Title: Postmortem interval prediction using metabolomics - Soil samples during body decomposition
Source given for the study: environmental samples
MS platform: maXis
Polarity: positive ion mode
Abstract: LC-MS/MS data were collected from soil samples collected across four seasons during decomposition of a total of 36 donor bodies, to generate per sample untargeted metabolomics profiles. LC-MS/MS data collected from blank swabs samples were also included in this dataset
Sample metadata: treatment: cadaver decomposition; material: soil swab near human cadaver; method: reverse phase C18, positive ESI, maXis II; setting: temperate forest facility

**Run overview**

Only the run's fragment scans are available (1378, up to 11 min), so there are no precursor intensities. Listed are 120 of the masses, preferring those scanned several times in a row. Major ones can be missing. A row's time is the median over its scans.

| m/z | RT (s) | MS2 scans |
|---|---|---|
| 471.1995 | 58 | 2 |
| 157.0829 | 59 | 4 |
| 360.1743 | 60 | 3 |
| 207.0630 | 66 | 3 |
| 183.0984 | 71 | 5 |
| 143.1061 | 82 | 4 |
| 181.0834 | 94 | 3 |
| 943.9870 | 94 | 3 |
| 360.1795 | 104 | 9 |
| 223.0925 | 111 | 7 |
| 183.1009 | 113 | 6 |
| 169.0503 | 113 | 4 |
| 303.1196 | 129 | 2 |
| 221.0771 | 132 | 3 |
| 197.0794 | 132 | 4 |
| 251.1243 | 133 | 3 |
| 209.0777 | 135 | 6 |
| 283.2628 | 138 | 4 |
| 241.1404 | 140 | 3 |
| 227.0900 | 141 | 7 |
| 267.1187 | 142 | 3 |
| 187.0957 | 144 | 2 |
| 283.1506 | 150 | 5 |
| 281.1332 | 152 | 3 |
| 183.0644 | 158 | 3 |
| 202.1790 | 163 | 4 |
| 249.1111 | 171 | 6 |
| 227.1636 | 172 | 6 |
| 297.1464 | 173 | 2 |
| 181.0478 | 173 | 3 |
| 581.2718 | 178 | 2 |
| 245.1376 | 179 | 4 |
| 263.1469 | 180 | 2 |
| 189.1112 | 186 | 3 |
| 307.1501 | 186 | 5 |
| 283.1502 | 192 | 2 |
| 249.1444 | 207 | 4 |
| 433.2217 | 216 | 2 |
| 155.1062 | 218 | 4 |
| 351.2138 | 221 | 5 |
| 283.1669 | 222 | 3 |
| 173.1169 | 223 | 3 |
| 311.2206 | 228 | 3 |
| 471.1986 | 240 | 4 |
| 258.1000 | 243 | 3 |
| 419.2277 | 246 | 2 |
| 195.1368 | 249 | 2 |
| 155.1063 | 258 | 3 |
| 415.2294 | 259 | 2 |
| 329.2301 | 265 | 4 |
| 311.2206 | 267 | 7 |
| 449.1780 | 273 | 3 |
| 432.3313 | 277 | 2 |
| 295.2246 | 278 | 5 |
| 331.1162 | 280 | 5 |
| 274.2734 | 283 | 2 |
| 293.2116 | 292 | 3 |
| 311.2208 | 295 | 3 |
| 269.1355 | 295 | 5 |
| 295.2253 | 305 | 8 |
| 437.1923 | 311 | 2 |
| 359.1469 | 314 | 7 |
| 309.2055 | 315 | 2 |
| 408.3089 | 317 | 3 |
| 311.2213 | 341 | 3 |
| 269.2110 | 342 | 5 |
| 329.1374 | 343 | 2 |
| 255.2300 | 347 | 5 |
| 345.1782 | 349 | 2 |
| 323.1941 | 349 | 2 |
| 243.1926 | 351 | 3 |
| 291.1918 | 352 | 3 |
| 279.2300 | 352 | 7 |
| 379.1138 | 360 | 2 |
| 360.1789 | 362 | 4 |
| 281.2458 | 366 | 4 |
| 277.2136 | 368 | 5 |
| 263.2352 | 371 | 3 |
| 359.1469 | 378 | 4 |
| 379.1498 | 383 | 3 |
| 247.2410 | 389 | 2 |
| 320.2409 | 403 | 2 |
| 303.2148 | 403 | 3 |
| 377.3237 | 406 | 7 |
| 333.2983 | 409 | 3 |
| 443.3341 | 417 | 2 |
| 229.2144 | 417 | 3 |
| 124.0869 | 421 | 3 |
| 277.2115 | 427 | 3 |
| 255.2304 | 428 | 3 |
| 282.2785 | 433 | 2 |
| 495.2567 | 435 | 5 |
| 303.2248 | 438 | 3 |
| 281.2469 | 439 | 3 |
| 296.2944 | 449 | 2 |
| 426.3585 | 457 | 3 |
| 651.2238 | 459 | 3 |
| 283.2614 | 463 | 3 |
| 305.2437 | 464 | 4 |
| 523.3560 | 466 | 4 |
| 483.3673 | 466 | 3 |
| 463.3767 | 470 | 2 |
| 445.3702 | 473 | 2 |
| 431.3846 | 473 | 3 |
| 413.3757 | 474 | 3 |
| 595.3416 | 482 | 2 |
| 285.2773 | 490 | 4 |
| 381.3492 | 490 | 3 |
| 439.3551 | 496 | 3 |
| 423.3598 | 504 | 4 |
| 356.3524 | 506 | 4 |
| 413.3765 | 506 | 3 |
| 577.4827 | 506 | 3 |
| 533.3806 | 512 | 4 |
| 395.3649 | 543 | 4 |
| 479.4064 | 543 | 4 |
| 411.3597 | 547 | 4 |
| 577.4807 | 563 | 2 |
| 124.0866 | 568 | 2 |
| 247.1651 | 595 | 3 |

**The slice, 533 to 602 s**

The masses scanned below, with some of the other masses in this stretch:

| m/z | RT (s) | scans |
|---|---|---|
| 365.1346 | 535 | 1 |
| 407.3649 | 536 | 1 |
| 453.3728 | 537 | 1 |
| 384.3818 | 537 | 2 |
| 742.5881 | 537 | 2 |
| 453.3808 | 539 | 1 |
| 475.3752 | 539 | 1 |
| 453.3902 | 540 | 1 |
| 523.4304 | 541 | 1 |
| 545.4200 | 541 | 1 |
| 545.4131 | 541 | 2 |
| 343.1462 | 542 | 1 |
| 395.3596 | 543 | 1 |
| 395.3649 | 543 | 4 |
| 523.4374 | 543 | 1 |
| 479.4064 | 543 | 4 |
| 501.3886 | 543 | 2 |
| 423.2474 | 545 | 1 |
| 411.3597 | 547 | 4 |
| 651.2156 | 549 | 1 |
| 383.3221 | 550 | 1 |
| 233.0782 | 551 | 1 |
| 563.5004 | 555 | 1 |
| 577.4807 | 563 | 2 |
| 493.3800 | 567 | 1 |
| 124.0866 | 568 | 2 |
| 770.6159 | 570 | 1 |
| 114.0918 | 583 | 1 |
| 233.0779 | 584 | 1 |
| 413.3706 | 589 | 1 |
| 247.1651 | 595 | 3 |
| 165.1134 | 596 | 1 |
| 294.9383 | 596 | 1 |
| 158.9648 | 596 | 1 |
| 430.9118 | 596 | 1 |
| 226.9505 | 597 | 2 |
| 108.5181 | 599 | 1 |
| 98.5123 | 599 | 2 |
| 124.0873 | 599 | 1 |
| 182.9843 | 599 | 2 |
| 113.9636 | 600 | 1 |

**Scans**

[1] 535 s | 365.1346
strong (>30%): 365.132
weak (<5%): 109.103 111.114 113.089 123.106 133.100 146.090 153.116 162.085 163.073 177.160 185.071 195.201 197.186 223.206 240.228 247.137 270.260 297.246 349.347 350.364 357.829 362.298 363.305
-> The ion is C20H22NaO5+. Another ion of the same compound would help confirm this.

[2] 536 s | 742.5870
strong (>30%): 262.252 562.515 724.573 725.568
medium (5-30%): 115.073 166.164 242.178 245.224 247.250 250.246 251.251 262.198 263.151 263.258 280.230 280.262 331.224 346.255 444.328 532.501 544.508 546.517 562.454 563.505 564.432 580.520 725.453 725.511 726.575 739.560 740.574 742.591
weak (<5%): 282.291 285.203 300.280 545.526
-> Likely the lipid HexCer 36:2;O3 (C42H79NO9, [M+H]+).
Annotated peaks:
m/z 242.178 C13H24NO3+
m/z 245.224 C18H29+
m/z 262.252 C18H32N+
m/z 263.151 C12H23O6+
m/z 280.230 C17H30NO2+
m/z 280.262 C18H34NO+
m/z 285.203 C16H29O4+
m/z 331.224 C21H31O3+
m/z 444.328 C24H46NO6+
m/z 544.508 C36H66NO2+
m/z 545.526 C37H69O2+
m/z 562.515 C36H68NO3+
m/z 563.505 C36H67O4+
m/z 724.573 C42H78NO8+ (H2O lost)

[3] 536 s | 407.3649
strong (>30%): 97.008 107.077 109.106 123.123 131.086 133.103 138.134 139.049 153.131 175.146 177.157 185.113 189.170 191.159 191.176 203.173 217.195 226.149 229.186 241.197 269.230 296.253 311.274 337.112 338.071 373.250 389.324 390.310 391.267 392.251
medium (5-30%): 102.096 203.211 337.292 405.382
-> Ion formula probably C30H47+. A better scan would help confirm this. Much of the strong signal is not assigned to this ion.

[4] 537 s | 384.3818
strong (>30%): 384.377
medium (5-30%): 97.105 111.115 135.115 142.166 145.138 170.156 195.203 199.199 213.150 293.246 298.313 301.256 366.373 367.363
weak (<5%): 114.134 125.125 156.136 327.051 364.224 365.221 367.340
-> Losses from the precursor: H2O to 366.373. Fragments with one fitting formula: 170.156 C10H20NO+, 111.115 C8H15+. Formula: undetermined. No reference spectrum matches.

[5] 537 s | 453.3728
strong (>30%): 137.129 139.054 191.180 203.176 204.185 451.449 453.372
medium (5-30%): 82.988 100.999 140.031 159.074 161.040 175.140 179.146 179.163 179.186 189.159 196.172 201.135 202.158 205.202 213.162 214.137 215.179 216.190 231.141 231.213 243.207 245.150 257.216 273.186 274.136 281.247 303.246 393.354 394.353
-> Ion formula probably C31H49O2+. A better scan would help confirm this. Much of the strong signal is not assigned to this ion.

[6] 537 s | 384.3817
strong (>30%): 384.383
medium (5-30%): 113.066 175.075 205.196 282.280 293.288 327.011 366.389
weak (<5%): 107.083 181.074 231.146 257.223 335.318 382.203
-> Ion formula probably C24H50NO2+. A better scan would help confirm this.

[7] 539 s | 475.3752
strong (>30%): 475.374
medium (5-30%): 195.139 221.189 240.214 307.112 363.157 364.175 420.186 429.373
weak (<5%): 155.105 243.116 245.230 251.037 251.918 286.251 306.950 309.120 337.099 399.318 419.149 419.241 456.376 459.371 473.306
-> Ion formula probably C28H52NaO4+. Another ion of the same compound would help confirm this.

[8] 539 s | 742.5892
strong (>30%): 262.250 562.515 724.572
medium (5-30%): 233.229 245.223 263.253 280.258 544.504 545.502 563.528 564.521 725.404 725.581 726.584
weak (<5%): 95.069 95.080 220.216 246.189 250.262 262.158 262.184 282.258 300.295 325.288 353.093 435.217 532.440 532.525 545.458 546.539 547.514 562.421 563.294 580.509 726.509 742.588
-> Ion formula probably C42H80NO9+. A better scan would help confirm this.
Annotated peaks:
m/z 262.158 C19H20N+
m/z 544.504 C36H66NO2+
m/z 547.514 C36H67O3+
m/z 562.515 C36H68NO3+
m/z 724.572 C42H78NO8+ (H2O lost)
m/z 742.588 precursor

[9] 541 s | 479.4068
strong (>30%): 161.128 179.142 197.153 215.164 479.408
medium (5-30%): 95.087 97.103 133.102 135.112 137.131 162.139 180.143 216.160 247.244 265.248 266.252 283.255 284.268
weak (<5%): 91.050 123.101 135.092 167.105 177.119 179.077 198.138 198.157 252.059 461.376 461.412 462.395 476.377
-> Likely formula C30H54O4 ([M+H]+, ion C30H55O4+).
Annotated peaks:
m/z 95.087 C7H11+
m/z 97.103 C7H13+
m/z 133.102 C10H13+
m/z 137.131 C10H17+
m/z 179.142 C12H19O+
m/z 197.153 C12H21O2+
m/z 215.164 C12H23O3+
m/z 247.244 C18H31+
m/z 479.408 precursor
Ranked candidates for C30H54O4 [M+H]+:
CCCCCCCCC=CCCCCCCCC(=O)OCCCCCCCCC1CCC(=O)O1 (in silico): 6%
CCCCCCCCC=CCCCCCCCC(=O)OC(CCCCCC)CC1CCC(=O)O1 (in silico): 4%
CCCCCCCCC=CCCCCCCCC(=O)OC1CC(=O)OC(CCCCCCC)C1 (in silico): 3%
something else: 87%

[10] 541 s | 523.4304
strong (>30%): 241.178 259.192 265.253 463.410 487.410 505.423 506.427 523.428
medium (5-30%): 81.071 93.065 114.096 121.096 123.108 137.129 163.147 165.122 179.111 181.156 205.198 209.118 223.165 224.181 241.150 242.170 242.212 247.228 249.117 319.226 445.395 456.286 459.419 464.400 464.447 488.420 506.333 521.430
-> Losses from the precursor: H2O to 505.423, 2 H2O to 487.410, C2H4O2 to 463.410, CH2O2 + H2O to 459.419. Fragments with one fitting formula: 81.071 C6H9+. Formula: undetermined. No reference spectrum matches.

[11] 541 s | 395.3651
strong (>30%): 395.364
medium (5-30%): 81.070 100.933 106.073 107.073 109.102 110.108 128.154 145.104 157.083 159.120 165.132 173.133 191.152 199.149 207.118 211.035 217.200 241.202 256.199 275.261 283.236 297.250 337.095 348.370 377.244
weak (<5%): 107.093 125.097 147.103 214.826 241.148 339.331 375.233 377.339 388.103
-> Fragments with one fitting formula: 109.102 C8H13+, 81.070 C6H9+. Formula: undetermined. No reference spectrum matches.

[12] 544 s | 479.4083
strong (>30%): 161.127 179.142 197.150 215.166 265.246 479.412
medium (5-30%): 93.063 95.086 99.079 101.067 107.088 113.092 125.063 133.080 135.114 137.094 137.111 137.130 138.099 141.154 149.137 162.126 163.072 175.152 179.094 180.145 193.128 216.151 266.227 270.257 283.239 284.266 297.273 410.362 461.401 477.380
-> Ion formula probably C30H55O4+.

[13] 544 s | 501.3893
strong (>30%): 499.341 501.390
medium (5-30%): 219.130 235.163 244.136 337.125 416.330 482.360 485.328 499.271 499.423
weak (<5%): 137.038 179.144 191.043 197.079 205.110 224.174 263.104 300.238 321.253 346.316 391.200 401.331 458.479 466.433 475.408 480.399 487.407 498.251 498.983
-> Appears at about the same time as scan 9, and together they fit one molecule, C30H54O4, as [M+H]+ there and [M+Na]+ here. That would make the ion C30H54NaO4+.

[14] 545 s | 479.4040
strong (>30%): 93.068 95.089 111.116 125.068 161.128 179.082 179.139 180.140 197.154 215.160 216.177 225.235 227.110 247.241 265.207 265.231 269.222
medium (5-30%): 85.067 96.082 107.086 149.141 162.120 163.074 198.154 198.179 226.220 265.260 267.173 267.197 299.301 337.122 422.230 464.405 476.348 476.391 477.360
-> Ion formula probably C30H55O4+. A better scan would help confirm this. Much of the strong signal is not assigned to this ion.

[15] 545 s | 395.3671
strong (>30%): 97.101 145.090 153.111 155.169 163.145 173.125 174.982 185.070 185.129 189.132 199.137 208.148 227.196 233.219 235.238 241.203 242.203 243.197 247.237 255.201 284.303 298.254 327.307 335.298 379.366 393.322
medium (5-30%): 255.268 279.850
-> Losses from the precursor: C5H8 to 327.307. Fragments with one fitting formula: 97.101 C7H13+. Formula: undetermined. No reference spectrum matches.

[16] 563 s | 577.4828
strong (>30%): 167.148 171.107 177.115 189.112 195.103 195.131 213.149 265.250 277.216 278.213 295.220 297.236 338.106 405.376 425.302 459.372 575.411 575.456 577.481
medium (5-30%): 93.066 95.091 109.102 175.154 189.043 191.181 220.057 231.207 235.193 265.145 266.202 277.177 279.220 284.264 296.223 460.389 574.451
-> Ion formula probably C34H66NaO5+. Another ion of the same compound would help confirm this. Much of the strong signal is not assigned to this ion.

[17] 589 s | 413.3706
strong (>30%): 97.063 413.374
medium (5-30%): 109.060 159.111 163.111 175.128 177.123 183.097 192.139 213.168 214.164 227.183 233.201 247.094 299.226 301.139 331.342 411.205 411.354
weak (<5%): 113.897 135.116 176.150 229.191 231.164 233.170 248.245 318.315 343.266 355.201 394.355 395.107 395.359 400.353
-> Losses from the precursor: H2O to 395.359. Candidate ion formulas, none certain: C24H49N2O3+ 0.37. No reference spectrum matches.

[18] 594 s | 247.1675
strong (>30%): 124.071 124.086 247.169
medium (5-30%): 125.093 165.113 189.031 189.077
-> Ion formula probably C12H19N6+. A better scan would help confirm this.
Annotated peaks:
m/z 124.086 C6H10N3+
m/z 165.113 C8H13N4+ (C4H6N2 lost)
m/z 247.169 precursor

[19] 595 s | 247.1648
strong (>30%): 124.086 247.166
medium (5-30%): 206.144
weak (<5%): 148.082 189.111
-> Ion formula probably C12H19N6+. A better scan would help confirm this.
Annotated peaks:
m/z 124.086 C6H10N3+
m/z 189.111 C10H13N4+ (C2H6N2 lost)
m/z 247.166 precursor

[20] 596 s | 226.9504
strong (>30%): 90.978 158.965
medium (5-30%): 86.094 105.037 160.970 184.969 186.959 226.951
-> Reads as salt cluster ion. A better scan would help confirm this.

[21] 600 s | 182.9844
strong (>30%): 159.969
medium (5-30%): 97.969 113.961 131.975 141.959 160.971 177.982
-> Reads as inorganic or metal-containing ion.

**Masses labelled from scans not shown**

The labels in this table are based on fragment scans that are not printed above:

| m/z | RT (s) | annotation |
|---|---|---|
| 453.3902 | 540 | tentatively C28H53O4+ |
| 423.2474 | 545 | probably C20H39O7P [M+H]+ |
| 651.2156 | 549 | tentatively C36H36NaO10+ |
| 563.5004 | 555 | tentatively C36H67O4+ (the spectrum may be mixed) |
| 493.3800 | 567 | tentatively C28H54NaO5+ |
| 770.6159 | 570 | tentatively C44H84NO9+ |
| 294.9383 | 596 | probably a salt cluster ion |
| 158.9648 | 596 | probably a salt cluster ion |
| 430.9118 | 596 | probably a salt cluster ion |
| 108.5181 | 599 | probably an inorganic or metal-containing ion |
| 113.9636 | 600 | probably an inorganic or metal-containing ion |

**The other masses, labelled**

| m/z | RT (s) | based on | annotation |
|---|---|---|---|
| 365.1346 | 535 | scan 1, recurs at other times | probably C20H22NaO5+ (perhaps background, or a peak's tail) |
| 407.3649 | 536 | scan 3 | tentatively C30H47+ (the spectrum may be mixed) |
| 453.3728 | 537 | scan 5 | tentatively C31H49O2+ (the spectrum may be mixed) |
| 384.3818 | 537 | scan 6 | tentatively C24H50NO2+ |
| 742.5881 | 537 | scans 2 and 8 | likely HexCer 36:2;O3, C42H79NO9 [M+H]+ |
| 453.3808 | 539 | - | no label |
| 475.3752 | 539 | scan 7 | tentatively C28H52NaO4+ |
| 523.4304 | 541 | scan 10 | no label |
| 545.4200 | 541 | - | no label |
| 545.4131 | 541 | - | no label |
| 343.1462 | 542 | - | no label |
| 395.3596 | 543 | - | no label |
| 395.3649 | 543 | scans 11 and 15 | no label |
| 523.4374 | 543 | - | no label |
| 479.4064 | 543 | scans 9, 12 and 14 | probably C30H54O4 [M+H]+ |
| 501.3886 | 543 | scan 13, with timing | probably [M+Na]+ of the molecule that gives 479.4064 (C30H54O4) |
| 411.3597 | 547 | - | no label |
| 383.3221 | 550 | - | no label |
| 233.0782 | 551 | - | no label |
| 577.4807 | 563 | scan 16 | tentatively C34H66NaO5+ (the spectrum may be mixed) |
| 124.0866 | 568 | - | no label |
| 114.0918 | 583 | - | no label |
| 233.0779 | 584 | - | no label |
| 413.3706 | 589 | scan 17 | no label |
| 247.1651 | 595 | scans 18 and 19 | tentatively C12H19N6+ |
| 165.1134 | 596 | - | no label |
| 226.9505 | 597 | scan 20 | probably a salt cluster ion |
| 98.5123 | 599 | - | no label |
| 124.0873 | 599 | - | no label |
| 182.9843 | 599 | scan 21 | probably an inorganic or metal-containing ion |

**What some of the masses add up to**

- At 543 s, 2 masses probably come from one molecule, C30H54O4: 479.4064 [M+H]+ and 501.3886 [M+Na]+.